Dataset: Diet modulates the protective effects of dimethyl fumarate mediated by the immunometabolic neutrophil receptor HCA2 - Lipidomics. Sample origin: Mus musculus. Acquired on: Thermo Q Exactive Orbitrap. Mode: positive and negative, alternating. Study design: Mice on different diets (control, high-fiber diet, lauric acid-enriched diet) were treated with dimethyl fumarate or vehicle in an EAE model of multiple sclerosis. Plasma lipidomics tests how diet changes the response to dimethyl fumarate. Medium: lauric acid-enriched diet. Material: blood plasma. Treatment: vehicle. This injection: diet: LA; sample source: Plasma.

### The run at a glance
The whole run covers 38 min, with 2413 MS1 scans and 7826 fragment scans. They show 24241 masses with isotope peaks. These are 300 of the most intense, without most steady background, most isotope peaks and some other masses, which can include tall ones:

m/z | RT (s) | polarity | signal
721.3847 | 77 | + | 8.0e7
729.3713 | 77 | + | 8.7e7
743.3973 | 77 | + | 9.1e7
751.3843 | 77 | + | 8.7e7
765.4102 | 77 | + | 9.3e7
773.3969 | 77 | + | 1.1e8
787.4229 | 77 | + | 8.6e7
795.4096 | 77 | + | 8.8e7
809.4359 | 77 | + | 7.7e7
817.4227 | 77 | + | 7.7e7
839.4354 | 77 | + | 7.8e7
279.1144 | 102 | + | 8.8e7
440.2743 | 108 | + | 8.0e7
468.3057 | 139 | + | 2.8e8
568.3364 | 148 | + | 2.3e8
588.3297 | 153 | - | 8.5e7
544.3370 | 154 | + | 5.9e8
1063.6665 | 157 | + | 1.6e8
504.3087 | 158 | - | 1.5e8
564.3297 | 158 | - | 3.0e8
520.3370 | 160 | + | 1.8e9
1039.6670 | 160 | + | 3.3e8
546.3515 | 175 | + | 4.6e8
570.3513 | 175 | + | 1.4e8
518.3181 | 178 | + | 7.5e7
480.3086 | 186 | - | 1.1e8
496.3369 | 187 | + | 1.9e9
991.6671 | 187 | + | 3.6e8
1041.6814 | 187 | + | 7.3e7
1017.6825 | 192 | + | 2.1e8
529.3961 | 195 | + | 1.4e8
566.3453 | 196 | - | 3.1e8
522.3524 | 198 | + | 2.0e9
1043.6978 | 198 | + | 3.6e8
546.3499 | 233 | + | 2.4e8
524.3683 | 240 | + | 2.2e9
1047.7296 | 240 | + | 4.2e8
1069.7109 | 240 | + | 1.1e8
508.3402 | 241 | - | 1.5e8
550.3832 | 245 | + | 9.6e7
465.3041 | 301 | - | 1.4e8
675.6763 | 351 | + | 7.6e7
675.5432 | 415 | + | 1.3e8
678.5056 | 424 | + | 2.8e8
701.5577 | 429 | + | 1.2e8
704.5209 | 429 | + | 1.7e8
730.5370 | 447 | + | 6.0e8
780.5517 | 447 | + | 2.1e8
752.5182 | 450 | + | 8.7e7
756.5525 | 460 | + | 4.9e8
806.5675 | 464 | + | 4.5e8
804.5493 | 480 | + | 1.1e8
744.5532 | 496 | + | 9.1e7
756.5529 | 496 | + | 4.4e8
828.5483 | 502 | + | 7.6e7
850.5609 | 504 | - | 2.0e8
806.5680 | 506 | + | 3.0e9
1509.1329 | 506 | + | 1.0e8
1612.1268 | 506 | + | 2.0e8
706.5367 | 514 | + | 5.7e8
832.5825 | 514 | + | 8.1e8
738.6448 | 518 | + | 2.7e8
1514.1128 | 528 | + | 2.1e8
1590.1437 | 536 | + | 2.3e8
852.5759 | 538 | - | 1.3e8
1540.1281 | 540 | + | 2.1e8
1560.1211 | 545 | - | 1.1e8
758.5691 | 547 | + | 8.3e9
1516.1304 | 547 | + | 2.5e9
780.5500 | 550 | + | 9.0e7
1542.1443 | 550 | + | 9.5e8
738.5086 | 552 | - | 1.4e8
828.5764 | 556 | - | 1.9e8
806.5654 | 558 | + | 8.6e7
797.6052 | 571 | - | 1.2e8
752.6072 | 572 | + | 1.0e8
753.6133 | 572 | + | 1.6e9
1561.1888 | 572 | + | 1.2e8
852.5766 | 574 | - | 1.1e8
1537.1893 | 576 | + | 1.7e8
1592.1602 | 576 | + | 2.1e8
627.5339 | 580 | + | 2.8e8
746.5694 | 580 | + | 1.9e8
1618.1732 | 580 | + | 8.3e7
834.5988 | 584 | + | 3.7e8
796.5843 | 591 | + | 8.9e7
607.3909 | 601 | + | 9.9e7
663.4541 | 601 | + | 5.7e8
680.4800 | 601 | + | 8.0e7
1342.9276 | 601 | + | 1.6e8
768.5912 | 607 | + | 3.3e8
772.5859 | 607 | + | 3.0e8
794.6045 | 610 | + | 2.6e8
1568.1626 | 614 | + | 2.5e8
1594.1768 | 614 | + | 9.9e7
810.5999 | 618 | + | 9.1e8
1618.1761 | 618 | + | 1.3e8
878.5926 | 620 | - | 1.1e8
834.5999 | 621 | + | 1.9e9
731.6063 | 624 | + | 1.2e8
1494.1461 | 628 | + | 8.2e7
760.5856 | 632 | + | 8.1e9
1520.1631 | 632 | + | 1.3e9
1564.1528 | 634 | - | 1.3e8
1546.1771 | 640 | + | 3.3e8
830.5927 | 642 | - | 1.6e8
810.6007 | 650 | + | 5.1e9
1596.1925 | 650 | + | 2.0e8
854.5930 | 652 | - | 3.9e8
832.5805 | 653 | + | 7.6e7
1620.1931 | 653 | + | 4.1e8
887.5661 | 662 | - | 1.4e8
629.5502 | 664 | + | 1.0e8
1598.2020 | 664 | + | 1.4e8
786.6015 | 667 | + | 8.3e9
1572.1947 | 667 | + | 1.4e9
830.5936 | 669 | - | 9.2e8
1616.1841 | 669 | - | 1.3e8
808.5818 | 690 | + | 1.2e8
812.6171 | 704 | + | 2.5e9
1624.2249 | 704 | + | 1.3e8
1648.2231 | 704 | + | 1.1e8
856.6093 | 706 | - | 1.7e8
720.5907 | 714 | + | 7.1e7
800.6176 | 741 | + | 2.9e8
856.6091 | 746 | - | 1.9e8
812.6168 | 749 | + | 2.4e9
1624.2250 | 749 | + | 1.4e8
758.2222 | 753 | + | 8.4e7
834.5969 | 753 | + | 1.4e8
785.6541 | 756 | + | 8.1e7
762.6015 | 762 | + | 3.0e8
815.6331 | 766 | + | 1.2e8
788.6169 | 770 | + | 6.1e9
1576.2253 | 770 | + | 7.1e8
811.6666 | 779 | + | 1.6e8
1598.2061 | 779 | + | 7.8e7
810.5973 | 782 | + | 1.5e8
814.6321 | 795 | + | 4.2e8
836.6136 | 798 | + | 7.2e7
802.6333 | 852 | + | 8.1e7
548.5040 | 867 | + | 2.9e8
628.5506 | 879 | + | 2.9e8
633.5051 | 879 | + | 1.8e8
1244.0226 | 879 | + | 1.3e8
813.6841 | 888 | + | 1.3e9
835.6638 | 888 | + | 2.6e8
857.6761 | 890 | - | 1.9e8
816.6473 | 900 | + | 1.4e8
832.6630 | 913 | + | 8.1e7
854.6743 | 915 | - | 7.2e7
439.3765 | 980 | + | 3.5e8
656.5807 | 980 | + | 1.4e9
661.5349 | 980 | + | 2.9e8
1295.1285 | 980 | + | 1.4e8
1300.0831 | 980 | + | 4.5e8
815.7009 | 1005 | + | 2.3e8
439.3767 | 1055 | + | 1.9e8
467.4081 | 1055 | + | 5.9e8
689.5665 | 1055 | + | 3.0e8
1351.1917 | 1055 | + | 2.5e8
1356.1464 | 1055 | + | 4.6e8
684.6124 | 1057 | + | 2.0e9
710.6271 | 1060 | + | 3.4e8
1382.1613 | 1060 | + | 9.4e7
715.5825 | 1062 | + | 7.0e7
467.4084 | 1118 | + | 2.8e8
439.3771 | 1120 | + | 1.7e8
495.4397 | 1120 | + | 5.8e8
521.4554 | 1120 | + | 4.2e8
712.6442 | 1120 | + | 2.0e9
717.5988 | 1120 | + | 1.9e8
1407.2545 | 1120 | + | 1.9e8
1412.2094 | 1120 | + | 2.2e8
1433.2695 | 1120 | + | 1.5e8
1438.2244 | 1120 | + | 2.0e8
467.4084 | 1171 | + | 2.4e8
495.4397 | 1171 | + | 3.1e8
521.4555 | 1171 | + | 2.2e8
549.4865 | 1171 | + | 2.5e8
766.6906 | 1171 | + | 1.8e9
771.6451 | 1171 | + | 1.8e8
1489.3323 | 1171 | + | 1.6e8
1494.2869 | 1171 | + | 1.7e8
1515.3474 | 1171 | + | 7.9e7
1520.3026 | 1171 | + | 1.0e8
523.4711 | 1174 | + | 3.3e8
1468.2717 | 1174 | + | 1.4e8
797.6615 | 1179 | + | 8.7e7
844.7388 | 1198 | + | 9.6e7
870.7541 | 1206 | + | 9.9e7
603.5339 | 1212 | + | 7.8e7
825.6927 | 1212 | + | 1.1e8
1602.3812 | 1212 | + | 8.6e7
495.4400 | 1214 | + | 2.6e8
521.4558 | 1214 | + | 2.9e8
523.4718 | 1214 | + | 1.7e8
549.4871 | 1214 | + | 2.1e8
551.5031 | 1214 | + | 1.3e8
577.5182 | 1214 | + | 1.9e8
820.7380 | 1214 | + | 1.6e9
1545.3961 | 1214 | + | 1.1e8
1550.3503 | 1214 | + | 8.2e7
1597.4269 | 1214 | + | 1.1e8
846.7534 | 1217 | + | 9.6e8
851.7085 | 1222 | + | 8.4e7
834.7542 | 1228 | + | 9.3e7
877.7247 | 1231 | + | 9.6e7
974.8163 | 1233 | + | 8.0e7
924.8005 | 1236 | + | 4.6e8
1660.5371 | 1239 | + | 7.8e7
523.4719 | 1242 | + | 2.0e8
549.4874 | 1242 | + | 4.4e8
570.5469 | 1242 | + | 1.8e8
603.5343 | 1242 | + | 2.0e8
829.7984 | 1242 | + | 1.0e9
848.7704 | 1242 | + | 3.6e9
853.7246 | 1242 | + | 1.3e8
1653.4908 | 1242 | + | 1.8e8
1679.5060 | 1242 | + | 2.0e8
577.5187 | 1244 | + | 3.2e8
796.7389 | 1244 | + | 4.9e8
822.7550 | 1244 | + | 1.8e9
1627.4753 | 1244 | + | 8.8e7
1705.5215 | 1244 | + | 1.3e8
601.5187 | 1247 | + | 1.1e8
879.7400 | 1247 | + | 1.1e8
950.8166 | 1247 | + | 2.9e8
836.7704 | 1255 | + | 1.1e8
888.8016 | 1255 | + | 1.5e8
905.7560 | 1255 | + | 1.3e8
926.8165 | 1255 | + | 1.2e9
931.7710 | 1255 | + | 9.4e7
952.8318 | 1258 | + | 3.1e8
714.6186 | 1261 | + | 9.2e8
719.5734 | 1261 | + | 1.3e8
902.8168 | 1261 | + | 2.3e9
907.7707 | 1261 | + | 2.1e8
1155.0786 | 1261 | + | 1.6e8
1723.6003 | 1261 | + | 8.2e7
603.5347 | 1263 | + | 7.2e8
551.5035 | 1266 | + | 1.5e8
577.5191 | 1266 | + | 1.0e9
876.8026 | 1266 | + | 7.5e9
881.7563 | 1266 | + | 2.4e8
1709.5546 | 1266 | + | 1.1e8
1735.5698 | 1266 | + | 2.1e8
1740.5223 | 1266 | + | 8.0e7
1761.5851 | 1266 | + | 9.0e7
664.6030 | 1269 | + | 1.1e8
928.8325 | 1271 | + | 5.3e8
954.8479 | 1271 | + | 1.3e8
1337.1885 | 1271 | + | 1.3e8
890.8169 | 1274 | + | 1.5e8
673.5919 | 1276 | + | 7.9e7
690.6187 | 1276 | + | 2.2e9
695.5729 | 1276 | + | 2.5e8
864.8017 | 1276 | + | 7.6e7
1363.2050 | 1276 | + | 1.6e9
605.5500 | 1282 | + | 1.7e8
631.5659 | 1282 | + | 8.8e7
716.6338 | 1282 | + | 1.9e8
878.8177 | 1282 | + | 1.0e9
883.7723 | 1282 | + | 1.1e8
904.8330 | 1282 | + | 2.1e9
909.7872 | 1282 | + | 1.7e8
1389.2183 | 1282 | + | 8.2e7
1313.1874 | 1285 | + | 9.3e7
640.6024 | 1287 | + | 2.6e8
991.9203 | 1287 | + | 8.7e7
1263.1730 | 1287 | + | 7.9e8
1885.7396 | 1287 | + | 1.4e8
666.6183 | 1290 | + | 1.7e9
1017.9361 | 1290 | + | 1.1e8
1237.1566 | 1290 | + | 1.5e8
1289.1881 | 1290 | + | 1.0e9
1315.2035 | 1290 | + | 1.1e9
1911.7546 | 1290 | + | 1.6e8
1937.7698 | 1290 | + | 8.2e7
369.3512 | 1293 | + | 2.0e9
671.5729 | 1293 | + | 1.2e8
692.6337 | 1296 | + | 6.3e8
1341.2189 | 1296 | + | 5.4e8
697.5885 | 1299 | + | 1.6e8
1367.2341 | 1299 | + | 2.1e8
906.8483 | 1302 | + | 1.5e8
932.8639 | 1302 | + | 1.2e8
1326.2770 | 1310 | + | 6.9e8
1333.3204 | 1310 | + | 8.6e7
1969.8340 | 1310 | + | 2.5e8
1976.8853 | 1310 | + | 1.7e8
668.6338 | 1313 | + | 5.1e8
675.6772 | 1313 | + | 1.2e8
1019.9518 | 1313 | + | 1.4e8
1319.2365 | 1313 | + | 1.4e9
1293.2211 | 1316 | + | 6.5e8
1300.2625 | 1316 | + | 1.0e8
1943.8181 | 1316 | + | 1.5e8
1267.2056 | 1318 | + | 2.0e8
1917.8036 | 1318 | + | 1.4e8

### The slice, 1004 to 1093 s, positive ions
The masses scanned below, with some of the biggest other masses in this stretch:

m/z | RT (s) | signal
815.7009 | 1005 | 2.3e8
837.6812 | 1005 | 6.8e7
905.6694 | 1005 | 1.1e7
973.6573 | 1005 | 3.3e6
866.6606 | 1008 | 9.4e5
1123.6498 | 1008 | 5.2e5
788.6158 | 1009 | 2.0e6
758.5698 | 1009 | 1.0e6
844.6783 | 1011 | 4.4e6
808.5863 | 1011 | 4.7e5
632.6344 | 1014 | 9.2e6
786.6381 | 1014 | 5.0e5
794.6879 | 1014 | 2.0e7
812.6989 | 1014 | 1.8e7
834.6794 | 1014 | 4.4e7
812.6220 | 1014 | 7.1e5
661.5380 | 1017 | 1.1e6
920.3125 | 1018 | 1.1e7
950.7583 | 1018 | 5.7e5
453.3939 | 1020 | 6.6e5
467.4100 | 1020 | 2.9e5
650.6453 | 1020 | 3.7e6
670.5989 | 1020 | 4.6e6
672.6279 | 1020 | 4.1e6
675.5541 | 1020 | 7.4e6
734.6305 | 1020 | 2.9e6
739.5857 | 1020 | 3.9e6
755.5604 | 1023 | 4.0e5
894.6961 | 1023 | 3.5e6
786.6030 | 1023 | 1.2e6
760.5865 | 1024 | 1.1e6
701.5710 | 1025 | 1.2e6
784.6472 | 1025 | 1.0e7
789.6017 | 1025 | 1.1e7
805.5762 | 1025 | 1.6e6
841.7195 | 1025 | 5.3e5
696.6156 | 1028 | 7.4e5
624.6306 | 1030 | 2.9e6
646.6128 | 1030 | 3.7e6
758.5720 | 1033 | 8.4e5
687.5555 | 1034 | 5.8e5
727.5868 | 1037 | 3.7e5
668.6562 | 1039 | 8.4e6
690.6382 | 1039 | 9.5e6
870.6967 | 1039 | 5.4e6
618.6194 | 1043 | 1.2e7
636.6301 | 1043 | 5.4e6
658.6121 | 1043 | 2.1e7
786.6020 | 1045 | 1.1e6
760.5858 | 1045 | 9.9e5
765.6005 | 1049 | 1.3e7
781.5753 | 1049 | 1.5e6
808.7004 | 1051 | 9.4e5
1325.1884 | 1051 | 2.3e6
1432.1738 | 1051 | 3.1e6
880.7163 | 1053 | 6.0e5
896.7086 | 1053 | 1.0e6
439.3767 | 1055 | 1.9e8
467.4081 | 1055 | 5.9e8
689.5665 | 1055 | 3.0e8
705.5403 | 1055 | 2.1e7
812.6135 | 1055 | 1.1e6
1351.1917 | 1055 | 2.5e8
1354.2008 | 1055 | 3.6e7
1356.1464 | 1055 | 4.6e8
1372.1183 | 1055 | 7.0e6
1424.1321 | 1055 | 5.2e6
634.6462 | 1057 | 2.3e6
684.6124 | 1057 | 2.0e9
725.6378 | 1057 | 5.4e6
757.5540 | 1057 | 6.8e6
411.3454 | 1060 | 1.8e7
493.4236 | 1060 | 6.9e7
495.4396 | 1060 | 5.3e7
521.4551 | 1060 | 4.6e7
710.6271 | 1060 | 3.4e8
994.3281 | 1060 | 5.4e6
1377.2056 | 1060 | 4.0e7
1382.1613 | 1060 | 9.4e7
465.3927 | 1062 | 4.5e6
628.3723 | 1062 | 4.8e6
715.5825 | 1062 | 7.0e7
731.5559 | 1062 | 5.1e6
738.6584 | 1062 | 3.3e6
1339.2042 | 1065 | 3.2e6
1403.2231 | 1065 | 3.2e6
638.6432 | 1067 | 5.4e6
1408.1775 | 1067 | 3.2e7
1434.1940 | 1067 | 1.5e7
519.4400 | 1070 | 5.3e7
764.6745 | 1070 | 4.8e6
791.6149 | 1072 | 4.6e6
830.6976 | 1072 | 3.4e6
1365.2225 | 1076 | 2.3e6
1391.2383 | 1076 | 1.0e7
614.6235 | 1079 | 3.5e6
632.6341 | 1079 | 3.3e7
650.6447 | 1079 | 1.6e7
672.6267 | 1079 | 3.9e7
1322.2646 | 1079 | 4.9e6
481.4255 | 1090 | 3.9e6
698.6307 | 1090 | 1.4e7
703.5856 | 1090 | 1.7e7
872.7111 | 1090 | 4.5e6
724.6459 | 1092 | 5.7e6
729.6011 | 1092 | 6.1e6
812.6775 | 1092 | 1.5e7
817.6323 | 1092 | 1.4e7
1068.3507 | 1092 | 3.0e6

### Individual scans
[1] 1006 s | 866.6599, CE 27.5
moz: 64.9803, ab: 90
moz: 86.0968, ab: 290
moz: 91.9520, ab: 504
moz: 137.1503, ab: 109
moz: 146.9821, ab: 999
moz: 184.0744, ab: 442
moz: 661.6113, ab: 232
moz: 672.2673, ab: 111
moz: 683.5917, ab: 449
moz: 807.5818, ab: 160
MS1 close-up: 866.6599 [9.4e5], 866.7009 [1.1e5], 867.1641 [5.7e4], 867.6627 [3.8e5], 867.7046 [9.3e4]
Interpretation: [M+Na]+ of PC 40:1, C48H94NO8P. Estimated probability 0.93.
Peak assignments:
- 86.0968: C5H12N+
- 146.9821: C2H5NaO4P+

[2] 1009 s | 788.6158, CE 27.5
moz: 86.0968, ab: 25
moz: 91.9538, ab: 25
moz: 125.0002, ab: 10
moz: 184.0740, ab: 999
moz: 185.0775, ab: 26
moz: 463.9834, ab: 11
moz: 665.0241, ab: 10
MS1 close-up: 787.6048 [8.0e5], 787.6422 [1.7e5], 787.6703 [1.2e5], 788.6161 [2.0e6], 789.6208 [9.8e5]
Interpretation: Level 3: PC 36:1 | C44H86NO8P | [M+H]+.
Peak assignments:
- 184.0740: C5H15NO4P+

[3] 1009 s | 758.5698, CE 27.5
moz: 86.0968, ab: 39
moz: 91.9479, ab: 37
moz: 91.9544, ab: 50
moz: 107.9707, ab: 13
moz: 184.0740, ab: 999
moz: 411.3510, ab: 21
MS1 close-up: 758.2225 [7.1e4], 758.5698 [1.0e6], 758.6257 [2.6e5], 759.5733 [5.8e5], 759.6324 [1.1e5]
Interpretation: Level 3: PC 34:2 | C42H80NO8P | [M+H]+.
Peak assignments:
- 184.0740: C5H15NO4P+

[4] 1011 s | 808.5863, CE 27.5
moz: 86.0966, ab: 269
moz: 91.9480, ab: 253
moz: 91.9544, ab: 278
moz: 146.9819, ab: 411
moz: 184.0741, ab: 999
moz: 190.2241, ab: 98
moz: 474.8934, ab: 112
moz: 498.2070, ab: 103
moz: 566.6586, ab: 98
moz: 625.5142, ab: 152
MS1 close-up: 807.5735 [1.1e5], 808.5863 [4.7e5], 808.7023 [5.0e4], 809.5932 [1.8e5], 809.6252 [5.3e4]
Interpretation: Tentative composition C44H84NNaO8P+. This ion alone may not settle the call. Estimated probability 0.82.
Peak assignments:
- 86.0966: C5H12N+
- 146.9819: C2H5NaO4P+

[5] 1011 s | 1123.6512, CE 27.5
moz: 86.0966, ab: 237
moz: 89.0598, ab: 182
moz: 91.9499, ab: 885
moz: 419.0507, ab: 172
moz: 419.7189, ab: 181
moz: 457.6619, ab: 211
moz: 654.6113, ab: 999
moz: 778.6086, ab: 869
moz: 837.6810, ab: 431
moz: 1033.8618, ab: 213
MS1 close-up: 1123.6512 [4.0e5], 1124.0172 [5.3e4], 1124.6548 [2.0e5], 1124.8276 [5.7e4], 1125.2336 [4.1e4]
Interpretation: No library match. No confident formula. By mass alone: 89.0598 C4H9O2+, 86.0966 C5H12N+. Commonly read as 89.0598 (polyethylene glycol unit), 86.0966 (leucine or isoleucine immonium), though other structures fit.

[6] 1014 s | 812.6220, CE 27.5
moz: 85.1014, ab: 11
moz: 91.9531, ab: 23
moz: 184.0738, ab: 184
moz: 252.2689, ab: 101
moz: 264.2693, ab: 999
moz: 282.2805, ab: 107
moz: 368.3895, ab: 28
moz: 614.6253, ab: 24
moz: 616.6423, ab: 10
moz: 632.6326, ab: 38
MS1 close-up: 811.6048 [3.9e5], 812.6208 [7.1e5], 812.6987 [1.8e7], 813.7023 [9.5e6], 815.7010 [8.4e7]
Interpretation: Probably PC 38:3, C46H86NO8P, as [M+H]+. This scan alone may not settle the call. Estimated probability 0.84. The spectrum may be mixed.
Peak assignments:
- 184.0738: C5H15NO4P+
- 252.2689: C17H34N+
- 264.2693: C18H34N+
- 282.2805: C18H36NO+

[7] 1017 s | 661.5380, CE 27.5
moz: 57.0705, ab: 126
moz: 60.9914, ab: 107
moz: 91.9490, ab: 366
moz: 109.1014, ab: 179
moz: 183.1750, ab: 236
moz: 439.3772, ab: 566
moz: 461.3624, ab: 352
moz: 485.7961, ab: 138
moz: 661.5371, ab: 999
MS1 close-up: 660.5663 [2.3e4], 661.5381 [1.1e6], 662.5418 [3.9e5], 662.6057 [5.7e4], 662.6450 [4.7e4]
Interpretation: Tentative composition C39H74NaO6+.
Peak assignments:
- 57.0705: C4H9+
- 60.9914: CHO3+
- 109.1014: C8H13+
- 183.1750: C12H23O+
- 461.3624: C27H50NaO4+
- 661.5371: C39H74NaO6+ (precursor)

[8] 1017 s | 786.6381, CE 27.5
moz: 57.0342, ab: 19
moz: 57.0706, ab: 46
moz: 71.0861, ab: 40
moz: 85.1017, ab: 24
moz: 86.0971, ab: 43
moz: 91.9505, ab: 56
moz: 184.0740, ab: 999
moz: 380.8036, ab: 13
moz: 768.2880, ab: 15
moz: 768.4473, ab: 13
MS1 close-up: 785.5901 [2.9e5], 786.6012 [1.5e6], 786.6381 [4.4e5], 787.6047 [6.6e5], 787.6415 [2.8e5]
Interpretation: Ion C45H89NO7P+, likely [M+H]+ of C45H88NO7P; structure open. Estimated probability 0.87. Class: Glycerophospholipids. The spectrum may be mixed.
Peak assignments:
- 57.0706: C4H9+
- 86.0971: C5H12N+
- 184.0740: C5H15NO4P+

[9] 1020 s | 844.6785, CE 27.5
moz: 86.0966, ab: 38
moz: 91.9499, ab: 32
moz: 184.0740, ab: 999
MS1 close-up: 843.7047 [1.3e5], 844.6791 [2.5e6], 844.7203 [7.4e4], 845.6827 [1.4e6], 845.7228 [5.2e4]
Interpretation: This mass peaks at the same time as that of scan 1, and together they fit one molecule, C48H94NO8P, as [M+Na]+ there and [M+H]+ here. That would make the ion C48H95NO8P+.
Peak assignments:
- 184.0740: C5H15NO4P+

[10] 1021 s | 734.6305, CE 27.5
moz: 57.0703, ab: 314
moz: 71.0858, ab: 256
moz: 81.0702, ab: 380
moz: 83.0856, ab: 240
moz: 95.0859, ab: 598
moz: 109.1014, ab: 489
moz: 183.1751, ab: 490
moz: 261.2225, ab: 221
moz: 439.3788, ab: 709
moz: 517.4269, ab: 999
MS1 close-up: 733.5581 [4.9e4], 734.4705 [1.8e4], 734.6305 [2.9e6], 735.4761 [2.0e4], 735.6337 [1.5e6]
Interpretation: Level 3: TG 42:3 | C45H80O6 | [M+NH4]+.
Peak assignments:
- 57.0703: C4H9+
- 71.0858: C5H11+
- 81.0702: C6H9+
- 83.0856: C6H11+
- 95.0859: C7H11+
- 109.1014: C8H13+
- 183.1751: C12H23O+
- 261.2225: C18H29O+
- 439.3788: C27H51O4+
- 517.4269: C33H57O4+

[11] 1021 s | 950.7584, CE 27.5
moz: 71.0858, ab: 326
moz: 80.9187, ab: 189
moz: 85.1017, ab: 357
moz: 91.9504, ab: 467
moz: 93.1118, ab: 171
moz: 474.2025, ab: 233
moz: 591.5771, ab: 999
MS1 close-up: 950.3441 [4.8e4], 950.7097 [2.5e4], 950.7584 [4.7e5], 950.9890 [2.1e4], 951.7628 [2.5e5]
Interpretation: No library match. No confident formula. By mass alone: 85.1017 C6H13+, 71.0858 C5H11+.

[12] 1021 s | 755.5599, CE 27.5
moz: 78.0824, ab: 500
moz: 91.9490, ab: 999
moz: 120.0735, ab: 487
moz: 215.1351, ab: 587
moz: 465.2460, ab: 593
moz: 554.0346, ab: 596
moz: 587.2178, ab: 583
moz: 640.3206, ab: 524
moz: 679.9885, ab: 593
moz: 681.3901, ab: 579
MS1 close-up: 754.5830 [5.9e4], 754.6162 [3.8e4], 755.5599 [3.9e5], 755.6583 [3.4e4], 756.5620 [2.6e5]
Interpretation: Comes out with scan 10, and the two masses fit one molecule, C45H80O6, as [M+NH4]+ there and [M+K]+ here. So this ion is probably C45H80KO6+.

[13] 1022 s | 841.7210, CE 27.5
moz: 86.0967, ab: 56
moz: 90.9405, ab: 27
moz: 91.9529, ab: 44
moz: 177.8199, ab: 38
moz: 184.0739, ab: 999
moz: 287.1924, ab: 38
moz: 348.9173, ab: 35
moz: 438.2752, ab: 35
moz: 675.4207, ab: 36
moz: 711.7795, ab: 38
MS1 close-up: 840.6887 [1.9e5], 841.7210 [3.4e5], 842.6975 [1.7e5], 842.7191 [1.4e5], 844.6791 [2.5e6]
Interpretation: Ion C49H98N2O6P+, likely [M+H]+ of C49H97N2O6P; structure open. Estimated probability 0.71.
Peak assignments:
- 86.0967: C5H12N+
- 184.0739: C5H15NO4P+

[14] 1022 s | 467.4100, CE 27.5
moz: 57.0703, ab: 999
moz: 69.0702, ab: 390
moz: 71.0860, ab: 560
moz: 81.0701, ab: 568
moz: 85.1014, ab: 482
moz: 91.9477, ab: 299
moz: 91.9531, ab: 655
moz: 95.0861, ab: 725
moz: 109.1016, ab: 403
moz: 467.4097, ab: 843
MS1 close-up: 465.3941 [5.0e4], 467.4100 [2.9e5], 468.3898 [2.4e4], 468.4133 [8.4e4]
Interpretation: Tentative composition C29H55O4+. Estimated probability 0.79. Class: Glycerolipids. May be an in-source fragment.
Peak assignments:
- 57.0703: C4H9+
- 69.0702: C5H9+
- 71.0860: C5H11+
- 81.0701: C6H9+
- 85.1014: C6H13+
- 95.0861: C7H11+
- 109.1016: C8H13+
- 467.4097: C29H55O4+ (precursor)

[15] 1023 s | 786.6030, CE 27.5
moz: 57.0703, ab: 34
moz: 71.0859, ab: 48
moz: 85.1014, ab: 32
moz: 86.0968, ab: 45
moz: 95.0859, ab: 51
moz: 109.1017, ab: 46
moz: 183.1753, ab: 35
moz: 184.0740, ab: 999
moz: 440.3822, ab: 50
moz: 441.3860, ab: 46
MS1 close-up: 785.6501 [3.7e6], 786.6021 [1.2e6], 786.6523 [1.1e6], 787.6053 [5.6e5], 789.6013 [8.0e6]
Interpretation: Level 3: PC 36:2 | C44H84NO8P | [M+H]+.
Peak assignments:
- 71.0859: C5H11+
- 86.0968: C5H12N+
- 95.0859: C7H11+
- 109.1017: C8H13+
- 184.0740: C5H15NO4P+

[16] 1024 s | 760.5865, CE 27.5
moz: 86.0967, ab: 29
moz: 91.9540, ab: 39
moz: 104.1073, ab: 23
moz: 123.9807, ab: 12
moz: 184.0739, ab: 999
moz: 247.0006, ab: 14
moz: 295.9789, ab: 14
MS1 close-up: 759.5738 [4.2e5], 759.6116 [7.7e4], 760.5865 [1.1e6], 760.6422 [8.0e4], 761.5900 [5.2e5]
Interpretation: [M+H]+ of PC 34:1, C42H82NO8P (rule-based lipid annotation). Only the total of carbons and double bonds is known.
Peak assignments:
- 184.0739: C5H15NO4P+

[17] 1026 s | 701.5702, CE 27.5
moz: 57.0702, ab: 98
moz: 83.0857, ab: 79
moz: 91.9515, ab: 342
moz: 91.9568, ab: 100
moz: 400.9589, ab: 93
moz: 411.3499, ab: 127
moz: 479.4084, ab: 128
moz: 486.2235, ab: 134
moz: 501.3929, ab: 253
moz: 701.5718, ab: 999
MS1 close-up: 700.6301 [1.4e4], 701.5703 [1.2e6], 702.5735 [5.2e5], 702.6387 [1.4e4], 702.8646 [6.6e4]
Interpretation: The ion is C42H78NaO6+. This ion alone may not settle the call.

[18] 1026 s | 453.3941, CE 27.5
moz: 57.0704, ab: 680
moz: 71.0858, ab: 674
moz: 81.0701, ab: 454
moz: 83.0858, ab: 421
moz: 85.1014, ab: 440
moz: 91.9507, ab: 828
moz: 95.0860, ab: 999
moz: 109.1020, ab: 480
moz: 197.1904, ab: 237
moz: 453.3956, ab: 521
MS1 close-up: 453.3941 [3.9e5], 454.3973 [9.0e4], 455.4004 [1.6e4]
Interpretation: Tentative composition C28H53O4+.
Peak assignments:
- 57.0704: C4H9+
- 71.0858: C5H11+
- 81.0701: C6H9+
- 83.0858: C6H11+
- 85.1014: C6H13+
- 95.0860: C7H11+
- 109.1020: C8H13+
- 197.1904: C13H25O+
- 453.3956: C28H53O4+ (precursor)

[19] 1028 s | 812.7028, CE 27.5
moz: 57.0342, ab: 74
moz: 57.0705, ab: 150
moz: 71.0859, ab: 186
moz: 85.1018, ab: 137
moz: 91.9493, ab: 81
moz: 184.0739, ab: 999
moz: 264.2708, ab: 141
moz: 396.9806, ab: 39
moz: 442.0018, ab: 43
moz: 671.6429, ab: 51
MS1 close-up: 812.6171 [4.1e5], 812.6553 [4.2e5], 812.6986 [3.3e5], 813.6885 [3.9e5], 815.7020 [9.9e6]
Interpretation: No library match. No confident formula. By mass alone: 85.1018 C6H13+, 71.0859 C5H11+, 57.0705 C4H9+, 57.0342 C3H5O+. The spectrum may be mixed.

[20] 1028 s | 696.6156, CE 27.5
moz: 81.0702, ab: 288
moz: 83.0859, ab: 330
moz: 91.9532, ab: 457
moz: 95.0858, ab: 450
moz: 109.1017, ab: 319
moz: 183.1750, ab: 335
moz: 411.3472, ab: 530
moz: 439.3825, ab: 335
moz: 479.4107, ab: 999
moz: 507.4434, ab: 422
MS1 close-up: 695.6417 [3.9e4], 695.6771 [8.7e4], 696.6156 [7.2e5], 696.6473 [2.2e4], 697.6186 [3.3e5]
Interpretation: Lipid: TG 39:1 (C42H78O6, [M+NH4]+). Sum composition; the individual chains are not resolved.
Peak assignments:
- 81.0702: C6H9+
- 83.0859: C6H11+
- 95.0858: C7H11+
- 109.1017: C8H13+
- 183.1750: C12H23O+
- 411.3472: C25H47O4+
- 439.3825: C27H51O4+
- 479.4107: C30H55O4+
- 507.4434: C32H59O4+

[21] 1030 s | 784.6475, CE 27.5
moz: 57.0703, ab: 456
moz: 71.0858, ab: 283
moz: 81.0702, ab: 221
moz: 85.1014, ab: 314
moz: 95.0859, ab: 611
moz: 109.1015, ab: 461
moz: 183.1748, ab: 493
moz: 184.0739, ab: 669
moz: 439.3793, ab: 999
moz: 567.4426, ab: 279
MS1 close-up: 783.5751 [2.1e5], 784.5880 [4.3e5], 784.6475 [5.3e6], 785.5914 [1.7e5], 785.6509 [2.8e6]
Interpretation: Lipid: TG 46:6 (C49H82O6, [M+NH4]+). Sum composition; the individual chains are not resolved.
Peak assignments:
- 57.0703: C4H9+
- 71.0858: C5H11+
- 81.0702: C6H9+
- 85.1014: C6H13+
- 95.0859: C7H11+
- 109.1015: C8H13+
- 183.1748: C12H23O+
- 439.3793: C27H51O4+
- 567.4426: C37H59O4+

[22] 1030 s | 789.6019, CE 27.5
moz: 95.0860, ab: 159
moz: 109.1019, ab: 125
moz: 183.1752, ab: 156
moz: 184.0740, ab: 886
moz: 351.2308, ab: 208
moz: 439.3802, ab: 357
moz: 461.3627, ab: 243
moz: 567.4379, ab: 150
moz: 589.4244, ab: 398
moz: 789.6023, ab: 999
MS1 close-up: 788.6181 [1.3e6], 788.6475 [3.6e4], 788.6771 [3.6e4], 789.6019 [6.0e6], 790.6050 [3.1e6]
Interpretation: Comes out with scan 21, and together they fit one molecule, C49H82O6, as [M+NH4]+ there and [M+Na]+ here. Going by this scan only: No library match. No confident formula. By mass alone: 109.1019 C8H13+, 95.0860 C7H11+.

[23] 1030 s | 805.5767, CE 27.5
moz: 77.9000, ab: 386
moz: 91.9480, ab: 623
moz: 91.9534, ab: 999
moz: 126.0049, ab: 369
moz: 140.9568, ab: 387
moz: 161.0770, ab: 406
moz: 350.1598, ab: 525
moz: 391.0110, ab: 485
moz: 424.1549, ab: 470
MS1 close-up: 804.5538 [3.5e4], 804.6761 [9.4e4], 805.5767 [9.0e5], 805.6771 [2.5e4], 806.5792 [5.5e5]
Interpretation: Appears at about the same time as scan 21, and together they fit one molecule, C49H82O6, as [M+NH4]+ there and [M+K]+ here. So this ion is probably C49H82KO6+.

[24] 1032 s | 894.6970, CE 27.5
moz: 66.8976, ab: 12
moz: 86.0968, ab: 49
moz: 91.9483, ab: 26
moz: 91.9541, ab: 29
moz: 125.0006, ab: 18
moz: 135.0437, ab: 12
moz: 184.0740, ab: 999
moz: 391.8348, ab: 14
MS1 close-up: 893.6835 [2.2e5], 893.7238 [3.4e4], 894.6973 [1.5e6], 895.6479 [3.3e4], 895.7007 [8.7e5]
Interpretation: [M+H]+ of PC 44:4, C52H96NO8P (rule-based lipid annotation).
Peak assignments:
- 86.0968: C5H12N+
- 184.0740: C5H15NO4P+

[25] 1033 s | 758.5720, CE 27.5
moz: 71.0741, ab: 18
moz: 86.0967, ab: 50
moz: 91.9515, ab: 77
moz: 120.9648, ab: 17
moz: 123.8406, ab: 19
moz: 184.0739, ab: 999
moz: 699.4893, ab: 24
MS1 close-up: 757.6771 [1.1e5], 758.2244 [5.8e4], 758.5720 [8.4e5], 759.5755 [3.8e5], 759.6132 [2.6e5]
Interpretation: phosphatidylcholine; PC 34:2; C42H80NO8P; [M+H]+.
Peak assignments:
- 86.0967: C5H12N+
- 184.0739: C5H15NO4P+

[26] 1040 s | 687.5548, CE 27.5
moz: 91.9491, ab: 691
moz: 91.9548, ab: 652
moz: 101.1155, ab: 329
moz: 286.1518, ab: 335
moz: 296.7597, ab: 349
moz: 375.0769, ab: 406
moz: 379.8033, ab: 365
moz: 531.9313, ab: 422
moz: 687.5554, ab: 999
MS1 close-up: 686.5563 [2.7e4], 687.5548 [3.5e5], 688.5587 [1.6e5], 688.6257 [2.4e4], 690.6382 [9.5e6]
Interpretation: Reads as inorganic or metal-containing ion. Estimated probability 0.65.

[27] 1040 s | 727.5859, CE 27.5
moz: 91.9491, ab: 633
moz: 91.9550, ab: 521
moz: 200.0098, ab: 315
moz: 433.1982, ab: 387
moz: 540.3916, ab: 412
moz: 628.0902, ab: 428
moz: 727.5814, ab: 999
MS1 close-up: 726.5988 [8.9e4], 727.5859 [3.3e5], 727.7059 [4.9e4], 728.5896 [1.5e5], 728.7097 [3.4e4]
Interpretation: Tentative composition C44H80NaO6+. This ion alone may not settle the call. Much of the strong signal is not assigned to this ion.

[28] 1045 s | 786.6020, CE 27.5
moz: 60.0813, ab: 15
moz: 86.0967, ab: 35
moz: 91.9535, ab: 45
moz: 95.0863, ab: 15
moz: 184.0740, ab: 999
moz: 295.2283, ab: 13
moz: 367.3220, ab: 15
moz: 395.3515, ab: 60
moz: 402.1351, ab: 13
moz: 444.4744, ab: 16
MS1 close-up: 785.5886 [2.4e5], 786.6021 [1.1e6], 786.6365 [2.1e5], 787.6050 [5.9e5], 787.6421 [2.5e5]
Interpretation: Lipid: PC 36:2 (C44H84NO8P, [M+H]+).
Peak assignments:
- 184.0740: C5H15NO4P+
- 395.3515: C25H47O3+

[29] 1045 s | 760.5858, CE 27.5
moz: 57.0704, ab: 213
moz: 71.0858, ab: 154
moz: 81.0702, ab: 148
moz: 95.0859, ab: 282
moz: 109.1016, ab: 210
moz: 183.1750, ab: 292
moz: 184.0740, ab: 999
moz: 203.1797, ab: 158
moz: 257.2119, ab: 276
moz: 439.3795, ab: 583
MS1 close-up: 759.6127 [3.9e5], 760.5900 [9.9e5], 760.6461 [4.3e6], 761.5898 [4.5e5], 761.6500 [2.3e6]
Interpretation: Tentative composition C42H83NO8P+. Estimated probability 0.73. Class: Glycerophospholipids. The spectrum may be mixed.
Peak assignments:
- 57.0704: C4H9+
- 71.0858: C5H11+
- 81.0702: C6H9+
- 95.0859: C7H11+
- 109.1016: C8H13+
- 183.1750: C12H23O+
- 184.0740: C5H15NO4P+
- 203.1797: C15H23+
- 257.2119: C15H29O3+
- 439.3795: C27H51O4+

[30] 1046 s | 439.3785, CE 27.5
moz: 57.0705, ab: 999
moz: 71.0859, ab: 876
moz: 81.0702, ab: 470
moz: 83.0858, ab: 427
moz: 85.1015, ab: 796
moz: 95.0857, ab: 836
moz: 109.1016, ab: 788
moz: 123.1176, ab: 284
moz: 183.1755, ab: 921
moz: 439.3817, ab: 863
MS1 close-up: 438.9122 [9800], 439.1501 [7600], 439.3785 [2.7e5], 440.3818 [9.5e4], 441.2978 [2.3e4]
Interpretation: Ion C27H51O4+, likely [M+H-H2O]+ of C27H52O5; structure open. Estimated probability 0.92. Class: Glycerolipids.
Peak assignments:
- 57.0705: C4H9+
- 71.0859: C5H11+
- 81.0702: C6H9+
- 83.0858: C6H11+
- 85.1015: C6H13+
- 95.0857: C7H11+
- 109.1016: C8H13+
- 123.1176: C9H15+
- 183.1755: C12H23O+
- 439.3817: C27H51O4+ (precursor)

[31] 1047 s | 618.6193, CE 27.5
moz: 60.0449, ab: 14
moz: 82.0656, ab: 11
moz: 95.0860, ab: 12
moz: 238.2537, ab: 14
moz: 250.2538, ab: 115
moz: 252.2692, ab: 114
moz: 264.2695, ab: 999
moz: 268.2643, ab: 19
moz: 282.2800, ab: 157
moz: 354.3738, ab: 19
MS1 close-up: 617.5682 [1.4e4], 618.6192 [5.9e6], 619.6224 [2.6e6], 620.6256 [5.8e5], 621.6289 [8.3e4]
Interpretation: Cer 18:1;O2/23:0, C41H81NO3, [M+H-H2O]+; ceramide by its class-specific fragments. Double-bond positions are not determined.
Peak assignments:
- 250.2538: C17H32N+
- 252.2692: C17H34N+
- 264.2695: C18H34N+
- 282.2800: C18H36NO+

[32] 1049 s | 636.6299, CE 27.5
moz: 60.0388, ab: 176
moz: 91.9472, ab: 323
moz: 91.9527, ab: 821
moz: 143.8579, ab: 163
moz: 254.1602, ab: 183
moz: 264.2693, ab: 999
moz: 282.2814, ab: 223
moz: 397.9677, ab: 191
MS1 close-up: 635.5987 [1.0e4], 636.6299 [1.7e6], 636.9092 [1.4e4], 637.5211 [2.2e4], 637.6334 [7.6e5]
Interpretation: Level 3: Cer 18:1;O2/23:0 | C41H81NO3 | [M+H]+.
Peak assignments:
- 264.2693: C18H34N+
- 282.2814: C18H36NO+

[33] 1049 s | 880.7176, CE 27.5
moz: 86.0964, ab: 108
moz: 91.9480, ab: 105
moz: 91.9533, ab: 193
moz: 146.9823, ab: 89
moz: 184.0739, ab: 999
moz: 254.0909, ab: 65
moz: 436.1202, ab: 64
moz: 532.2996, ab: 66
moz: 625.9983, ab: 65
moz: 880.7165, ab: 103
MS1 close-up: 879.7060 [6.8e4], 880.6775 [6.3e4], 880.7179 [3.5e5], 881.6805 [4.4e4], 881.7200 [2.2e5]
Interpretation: Probably PC O-44:4, C52H98NO7P, as [M+H]+. Estimated probability 0.85.
Peak assignments:
- 86.0964: C5H12N+
- 184.0739: C5H15NO4P+
- 880.7165: C52H99NO7P+ (precursor)

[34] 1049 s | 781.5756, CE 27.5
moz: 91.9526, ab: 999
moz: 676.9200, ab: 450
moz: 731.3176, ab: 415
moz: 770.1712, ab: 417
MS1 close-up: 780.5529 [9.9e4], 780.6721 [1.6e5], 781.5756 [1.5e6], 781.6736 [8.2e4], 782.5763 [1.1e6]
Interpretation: The ion is C47H82KO6+. This ion alone may not settle the call. Much of the strong signal is not assigned to this ion.

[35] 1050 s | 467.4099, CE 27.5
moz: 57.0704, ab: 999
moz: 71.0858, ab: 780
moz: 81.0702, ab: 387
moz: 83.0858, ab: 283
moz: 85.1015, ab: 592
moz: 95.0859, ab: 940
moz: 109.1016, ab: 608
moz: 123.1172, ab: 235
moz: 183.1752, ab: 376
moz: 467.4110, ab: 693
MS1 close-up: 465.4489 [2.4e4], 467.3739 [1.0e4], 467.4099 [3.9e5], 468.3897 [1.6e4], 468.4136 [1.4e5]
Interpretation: Tentative composition C29H55O4+.
Peak assignments:
- 57.0704: C4H9+
- 71.0858: C5H11+
- 81.0702: C6H9+
- 83.0858: C6H11+
- 85.1015: C6H13+
- 95.0859: C7H11+
- 109.1016: C8H13+
- 123.1172: C9H15+
- 183.1752: C12H23O+
- 467.4110: C29H55O4+ (precursor)

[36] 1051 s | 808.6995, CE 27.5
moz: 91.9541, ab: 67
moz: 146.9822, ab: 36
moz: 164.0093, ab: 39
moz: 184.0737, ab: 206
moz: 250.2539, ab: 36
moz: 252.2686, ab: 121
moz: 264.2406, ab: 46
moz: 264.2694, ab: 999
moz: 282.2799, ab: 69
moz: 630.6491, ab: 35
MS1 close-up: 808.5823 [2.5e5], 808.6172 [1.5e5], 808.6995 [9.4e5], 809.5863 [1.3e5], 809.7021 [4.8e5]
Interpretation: Ion C49H94NO7+, likely [M+H-H2O]+ of C49H95NO8; structure open. Estimated probability 0.79.
Peak assignments:
- 252.2686: C17H34N+
- 264.2694: C18H34N+
- 282.2799: C18H36NO+

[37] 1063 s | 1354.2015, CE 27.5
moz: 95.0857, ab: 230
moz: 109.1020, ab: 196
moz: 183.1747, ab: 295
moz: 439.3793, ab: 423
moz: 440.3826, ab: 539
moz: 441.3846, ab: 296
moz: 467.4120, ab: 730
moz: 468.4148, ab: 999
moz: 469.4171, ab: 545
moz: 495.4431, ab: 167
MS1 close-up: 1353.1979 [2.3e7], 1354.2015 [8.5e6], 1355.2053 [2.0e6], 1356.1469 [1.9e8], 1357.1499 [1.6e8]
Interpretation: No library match. No confident formula. By mass alone: 109.1020 C8H13+, 95.0857 C7H11+.

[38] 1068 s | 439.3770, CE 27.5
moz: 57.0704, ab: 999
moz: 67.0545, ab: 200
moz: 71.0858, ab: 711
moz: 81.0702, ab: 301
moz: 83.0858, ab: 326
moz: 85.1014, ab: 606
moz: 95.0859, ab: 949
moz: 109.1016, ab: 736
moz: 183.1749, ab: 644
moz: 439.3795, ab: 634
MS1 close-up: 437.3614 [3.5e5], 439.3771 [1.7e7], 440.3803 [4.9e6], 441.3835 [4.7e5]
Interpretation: Ion C27H51O4+, likely [M+H-H2O]+ of C27H52O5; structure open. Estimated probability 0.93. Class: Glycerolipids.
Peak assignments:
- 57.0704: C4H9+
- 67.0545: C5H7+
- 71.0858: C5H11+
- 81.0702: C6H9+
- 83.0858: C6H11+
- 85.1014: C6H13+
- 95.0859: C7H11+
- 109.1016: C8H13+
- 183.1749: C12H23O+
- 439.3795: C27H51O4+ (precursor)

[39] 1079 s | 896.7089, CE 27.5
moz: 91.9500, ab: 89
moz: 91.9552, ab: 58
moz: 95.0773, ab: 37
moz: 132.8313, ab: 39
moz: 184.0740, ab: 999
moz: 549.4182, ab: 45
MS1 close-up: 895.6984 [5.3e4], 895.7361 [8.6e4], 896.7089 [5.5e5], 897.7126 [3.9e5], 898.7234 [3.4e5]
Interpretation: phosphatidylcholine; PC 44:3; C52H98NO8P; [M+H]+.
Peak assignments:
- 184.0740: C5H15NO4P+

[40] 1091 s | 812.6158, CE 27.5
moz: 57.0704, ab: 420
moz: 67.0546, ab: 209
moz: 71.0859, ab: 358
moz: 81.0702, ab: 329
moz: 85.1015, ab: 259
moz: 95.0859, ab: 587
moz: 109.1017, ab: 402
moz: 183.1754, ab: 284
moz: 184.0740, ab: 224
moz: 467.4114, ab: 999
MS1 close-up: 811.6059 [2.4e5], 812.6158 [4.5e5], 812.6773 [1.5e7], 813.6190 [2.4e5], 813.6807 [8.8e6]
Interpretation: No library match. No confident formula. By mass alone: 109.1017 C8H13+, 95.0859 C7H11+, 85.1015 C6H13+, 81.0702 C6H9+, 71.0859 C5H11+, 67.0546 C5H7+, 57.0704 C4H9+. The spectrum may be mixed.

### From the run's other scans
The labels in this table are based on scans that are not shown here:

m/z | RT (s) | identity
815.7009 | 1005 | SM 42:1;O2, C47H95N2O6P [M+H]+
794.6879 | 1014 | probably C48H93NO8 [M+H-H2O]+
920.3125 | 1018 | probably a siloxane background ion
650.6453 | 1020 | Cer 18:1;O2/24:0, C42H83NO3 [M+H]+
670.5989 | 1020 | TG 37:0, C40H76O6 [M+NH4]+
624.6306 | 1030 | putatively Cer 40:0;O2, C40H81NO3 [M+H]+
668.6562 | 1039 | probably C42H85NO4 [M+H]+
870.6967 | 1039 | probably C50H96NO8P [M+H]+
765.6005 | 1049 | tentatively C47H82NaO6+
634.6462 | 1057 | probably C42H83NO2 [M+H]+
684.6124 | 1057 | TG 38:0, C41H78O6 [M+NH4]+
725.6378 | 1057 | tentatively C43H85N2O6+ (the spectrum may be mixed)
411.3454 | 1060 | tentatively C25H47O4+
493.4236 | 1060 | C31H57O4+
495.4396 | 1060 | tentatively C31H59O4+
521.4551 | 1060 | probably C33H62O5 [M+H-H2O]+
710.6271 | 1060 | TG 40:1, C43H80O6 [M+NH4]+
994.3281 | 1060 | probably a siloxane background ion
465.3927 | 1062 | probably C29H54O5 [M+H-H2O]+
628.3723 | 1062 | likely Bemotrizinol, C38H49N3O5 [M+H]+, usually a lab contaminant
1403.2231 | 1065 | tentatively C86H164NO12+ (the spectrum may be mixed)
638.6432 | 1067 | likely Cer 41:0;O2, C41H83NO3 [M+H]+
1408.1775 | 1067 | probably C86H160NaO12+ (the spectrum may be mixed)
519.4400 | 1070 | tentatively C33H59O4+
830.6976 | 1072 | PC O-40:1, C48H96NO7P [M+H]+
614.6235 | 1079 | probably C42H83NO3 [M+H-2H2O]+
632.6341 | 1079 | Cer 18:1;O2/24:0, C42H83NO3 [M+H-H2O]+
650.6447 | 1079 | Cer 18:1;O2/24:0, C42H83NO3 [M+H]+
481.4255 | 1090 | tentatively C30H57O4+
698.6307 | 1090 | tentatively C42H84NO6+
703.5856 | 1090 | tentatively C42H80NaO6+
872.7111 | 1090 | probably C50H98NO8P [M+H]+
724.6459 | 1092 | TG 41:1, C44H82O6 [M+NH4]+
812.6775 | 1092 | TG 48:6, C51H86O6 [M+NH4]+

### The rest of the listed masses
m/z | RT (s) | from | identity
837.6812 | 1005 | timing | probably [M+Na]+ of the molecule that gives 815.7009 (SM 42:1;O2)
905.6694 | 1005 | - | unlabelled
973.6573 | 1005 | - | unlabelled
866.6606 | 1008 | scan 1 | PC 40:1, C48H94NO8P [M+Na]+
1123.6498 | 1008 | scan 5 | unlabelled
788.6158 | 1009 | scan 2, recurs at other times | PC 36:1, C44H86NO8P [M+H]+ (perhaps background, or a peak's tail)
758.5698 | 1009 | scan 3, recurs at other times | PC 34:2, C42H80NO8P [M+H]+ (perhaps background, or a peak's tail)
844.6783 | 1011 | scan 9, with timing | probably [M+H]+ of the molecule that gives 866.6606 (PC 40:1)
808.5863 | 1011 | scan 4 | tentatively C44H84NNaO8P+
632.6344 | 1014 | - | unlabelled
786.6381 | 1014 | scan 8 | probably C45H88NO7P [M+H]+ (the spectrum may be mixed)
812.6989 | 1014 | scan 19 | unlabelled
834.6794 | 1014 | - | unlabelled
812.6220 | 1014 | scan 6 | likely PC 38:3, C46H86NO8P [M+H]+ (the spectrum may be mixed)
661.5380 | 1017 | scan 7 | tentatively C39H74NaO6+
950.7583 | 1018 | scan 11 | unlabelled
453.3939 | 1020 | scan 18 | tentatively C28H53O4+
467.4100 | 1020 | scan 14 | tentatively C29H55O4+
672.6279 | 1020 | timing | probably [M+Na]+ of the molecule that gives 650.6453 (Cer 18:1;O2/24:0)
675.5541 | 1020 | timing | probably [M+Na]+ of the molecule that gives 670.5989 (TG 37:0)
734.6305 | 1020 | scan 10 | TG 42:3, C45H80O6 [M+NH4]+
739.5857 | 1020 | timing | probably [M+Na]+ of the molecule that gives 734.6305 (TG 42:3)
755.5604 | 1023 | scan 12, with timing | probably [M+K]+ of the molecule that gives 734.6305 (TG 42:3)
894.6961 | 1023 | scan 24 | PC 44:4, C52H96NO8P [M+H]+
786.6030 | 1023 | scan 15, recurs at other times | PC 36:2, C44H84NO8P [M+H]+ (perhaps background, or a peak's tail)
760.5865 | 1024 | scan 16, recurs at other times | PC 34:1, C42H82NO8P [M+H]+ (perhaps background, or a peak's tail)
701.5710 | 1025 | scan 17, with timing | probably [M+Na]+ of the molecule that gives 696.6156 (TG 39:1)
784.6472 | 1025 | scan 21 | TG 46:6, C49H82O6 [M+NH4]+
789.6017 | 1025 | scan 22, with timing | probably [M+Na]+ of the molecule that gives 784.6472 (TG 46:6)
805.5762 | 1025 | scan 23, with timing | probably [M+K]+ of the molecule that gives 784.6472 (TG 46:6)
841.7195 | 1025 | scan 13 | probably C49H97N2O6P [M+H]+
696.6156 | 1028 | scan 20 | TG 39:1, C42H78O6 [M+NH4]+
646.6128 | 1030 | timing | probably [M+Na]+ of the molecule that gives 624.6306 (putatively Cer 40:0;O2)
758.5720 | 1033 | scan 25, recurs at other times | PC 34:2, C42H80NO8P [M+H]+ (perhaps background, or a peak's tail)
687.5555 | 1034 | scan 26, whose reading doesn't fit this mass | unlabelled
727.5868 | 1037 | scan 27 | tentatively C44H80NaO6+ (the spectrum may be mixed)
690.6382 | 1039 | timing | probably [M+Na]+ of the molecule that gives 668.6562 (C42H85NO4)
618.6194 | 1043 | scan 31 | Cer 18:1;O2/23:0, C41H81NO3 [M+H-H2O]+
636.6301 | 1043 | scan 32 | Cer 18:1;O2/23:0, C41H81NO3 [M+H]+
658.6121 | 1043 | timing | probably [M+Na]+ of the molecule that gives 636.6301 (Cer 18:1;O2/23:0)
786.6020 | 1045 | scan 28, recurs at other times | PC 36:2, C44H84NO8P [M+H]+ (perhaps background, or a peak's tail)
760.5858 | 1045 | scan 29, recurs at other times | tentatively C42H83NO8P+ (the spectrum may be mixed) (perhaps background, or a peak's tail)
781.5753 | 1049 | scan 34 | probably C47H82KO6+ (the spectrum may be mixed)
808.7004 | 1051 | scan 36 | probably C49H95NO8 [M+H-H2O]+
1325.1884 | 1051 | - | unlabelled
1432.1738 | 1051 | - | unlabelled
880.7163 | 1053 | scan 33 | likely PC O-44:4, C52H98NO7P [M+H]+
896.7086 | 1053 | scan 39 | PC 44:3, C52H98NO8P [M+H]+
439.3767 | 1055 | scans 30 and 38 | probably C27H52O5 [M+H-H2O]+
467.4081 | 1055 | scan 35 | tentatively C29H55O4+
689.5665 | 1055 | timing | probably [M+Na]+ of the molecule that gives 684.6124 (TG 38:0)
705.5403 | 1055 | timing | probably [M+K]+ of the molecule that gives 684.6124 (TG 38:0)
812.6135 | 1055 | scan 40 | unlabelled
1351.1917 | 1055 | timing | probably [2M+NH4]+ of the molecule that gives 684.6124 (TG 38:0)
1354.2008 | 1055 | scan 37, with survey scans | probably an isotope peak of 1351.1917
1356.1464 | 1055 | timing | probably [2M+Na]+ of the molecule that gives 684.6124 (TG 38:0)
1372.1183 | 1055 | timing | probably [2M+K]+ of the molecule that gives 684.6124 (TG 38:0)
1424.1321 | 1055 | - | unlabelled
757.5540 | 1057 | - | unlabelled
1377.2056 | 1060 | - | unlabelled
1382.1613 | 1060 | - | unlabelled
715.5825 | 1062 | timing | probably [M+Na]+ of the molecule that gives 710.6271 (TG 40:1)
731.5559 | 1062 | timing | probably [M+K]+ of the molecule that gives 710.6271 (TG 40:1)
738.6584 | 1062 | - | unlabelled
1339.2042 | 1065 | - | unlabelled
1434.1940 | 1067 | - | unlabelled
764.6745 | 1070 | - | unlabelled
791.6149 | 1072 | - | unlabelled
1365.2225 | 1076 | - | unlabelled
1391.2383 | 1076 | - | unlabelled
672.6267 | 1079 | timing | probably [M+Na]+ of the molecule that gives 650.6447 (Cer 18:1;O2/24:0)
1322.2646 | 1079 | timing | probably [2M+Na]+ of the molecule that gives 650.6447 (Cer 18:1;O2/24:0)
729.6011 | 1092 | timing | probably [M+Na]+ of the molecule that gives 724.6459 (TG 41:1)
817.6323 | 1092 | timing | probably [M+Na]+ of the molecule that gives 812.6775 (TG 48:6)
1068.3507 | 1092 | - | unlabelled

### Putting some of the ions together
- At 1005 s, 2 masses probably come from one molecule, SM 42:1;O2 (C47H95N2O6P): 815.7009 [M+H]+ and 837.6812 [M+Na]+.
- At 1008 s, 2 masses probably come from one molecule, PC 40:1 (C48H94NO8P): 866.6606 [M+Na]+ and 844.6783 [M+H]+.
- At 1020 s, 3 masses probably come from one molecule, TG 42:3 (C45H80O6): 734.6305 [M+NH4]+, 739.5857 [M+Na]+ and 755.5604 [M+K]+.
- At 1020 s, 2 masses probably come from one molecule, TG 37:0 (C40H76O6): 670.5989 [M+NH4]+ and 675.5541 [M+Na]+.
- At 1020 s, 2 masses probably come from one molecule, Cer 18:1;O2/24:0 (C42H83NO3): 650.6453 [M+H]+ and 672.6279 [M+Na]+.
- At 1025 s, 3 masses probably come from one molecule, TG 46:6 (C49H82O6): 784.6472 [M+NH4]+, 789.6017 [M+Na]+ and 805.5762 [M+K]+.
- At 1028 s, 2 masses probably come from one molecule, TG 39:1 (C42H78O6): 696.6156 [M+NH4]+ and 701.5710 [M+Na]+.
- At 1030 s, 2 masses probably come from one molecule, putatively Cer 40:0;O2 (C40H81NO3): 624.6306 [M+H]+ and 646.6128 [M+Na]+.
- At 1039 s, 2 masses probably come from one molecule, C42H85NO4: 668.6562 [M+H]+ and 690.6382 [M+Na]+.
- At 1043 s, 2 masses probably come from one molecule, Cer 18:1;O2/23:0 (C41H81NO3): 636.6301 [M+H]+ and 658.6121 [M+Na]+.
- At 1057 s, 6 masses probably come from one molecule, TG 38:0 (C41H78O6): 684.6124 [M+NH4]+, 689.5665 [M+Na]+, 705.5403 [M+K]+, 1356.1464 [2M+Na]+, 1351.1917 [2M+NH4]+ and 1372.1183 [2M+K]+.
- At 1060 s, 3 masses probably come from one molecule, TG 40:1 (C43H80O6): 710.6271 [M+NH4]+, 715.5825 [M+Na]+ and 731.5559 [M+K]+.
- At 1079 s, 3 masses probably come from one molecule, Cer 18:1;O2/24:0 (C42H83NO3): 650.6447 [M+H]+, 672.6267 [M+Na]+ and 1322.2646 [2M+Na]+.
- At 1092 s, 2 masses probably come from one molecule, TG 48:6 (C51H86O6): 812.6775 [M+NH4]+ and 817.6323 [M+Na]+.
- At 1092 s, 2 masses probably come from one molecule, TG 41:1 (C44H82O6): 724.6459 [M+NH4]+ and 729.6011 [M+Na]+.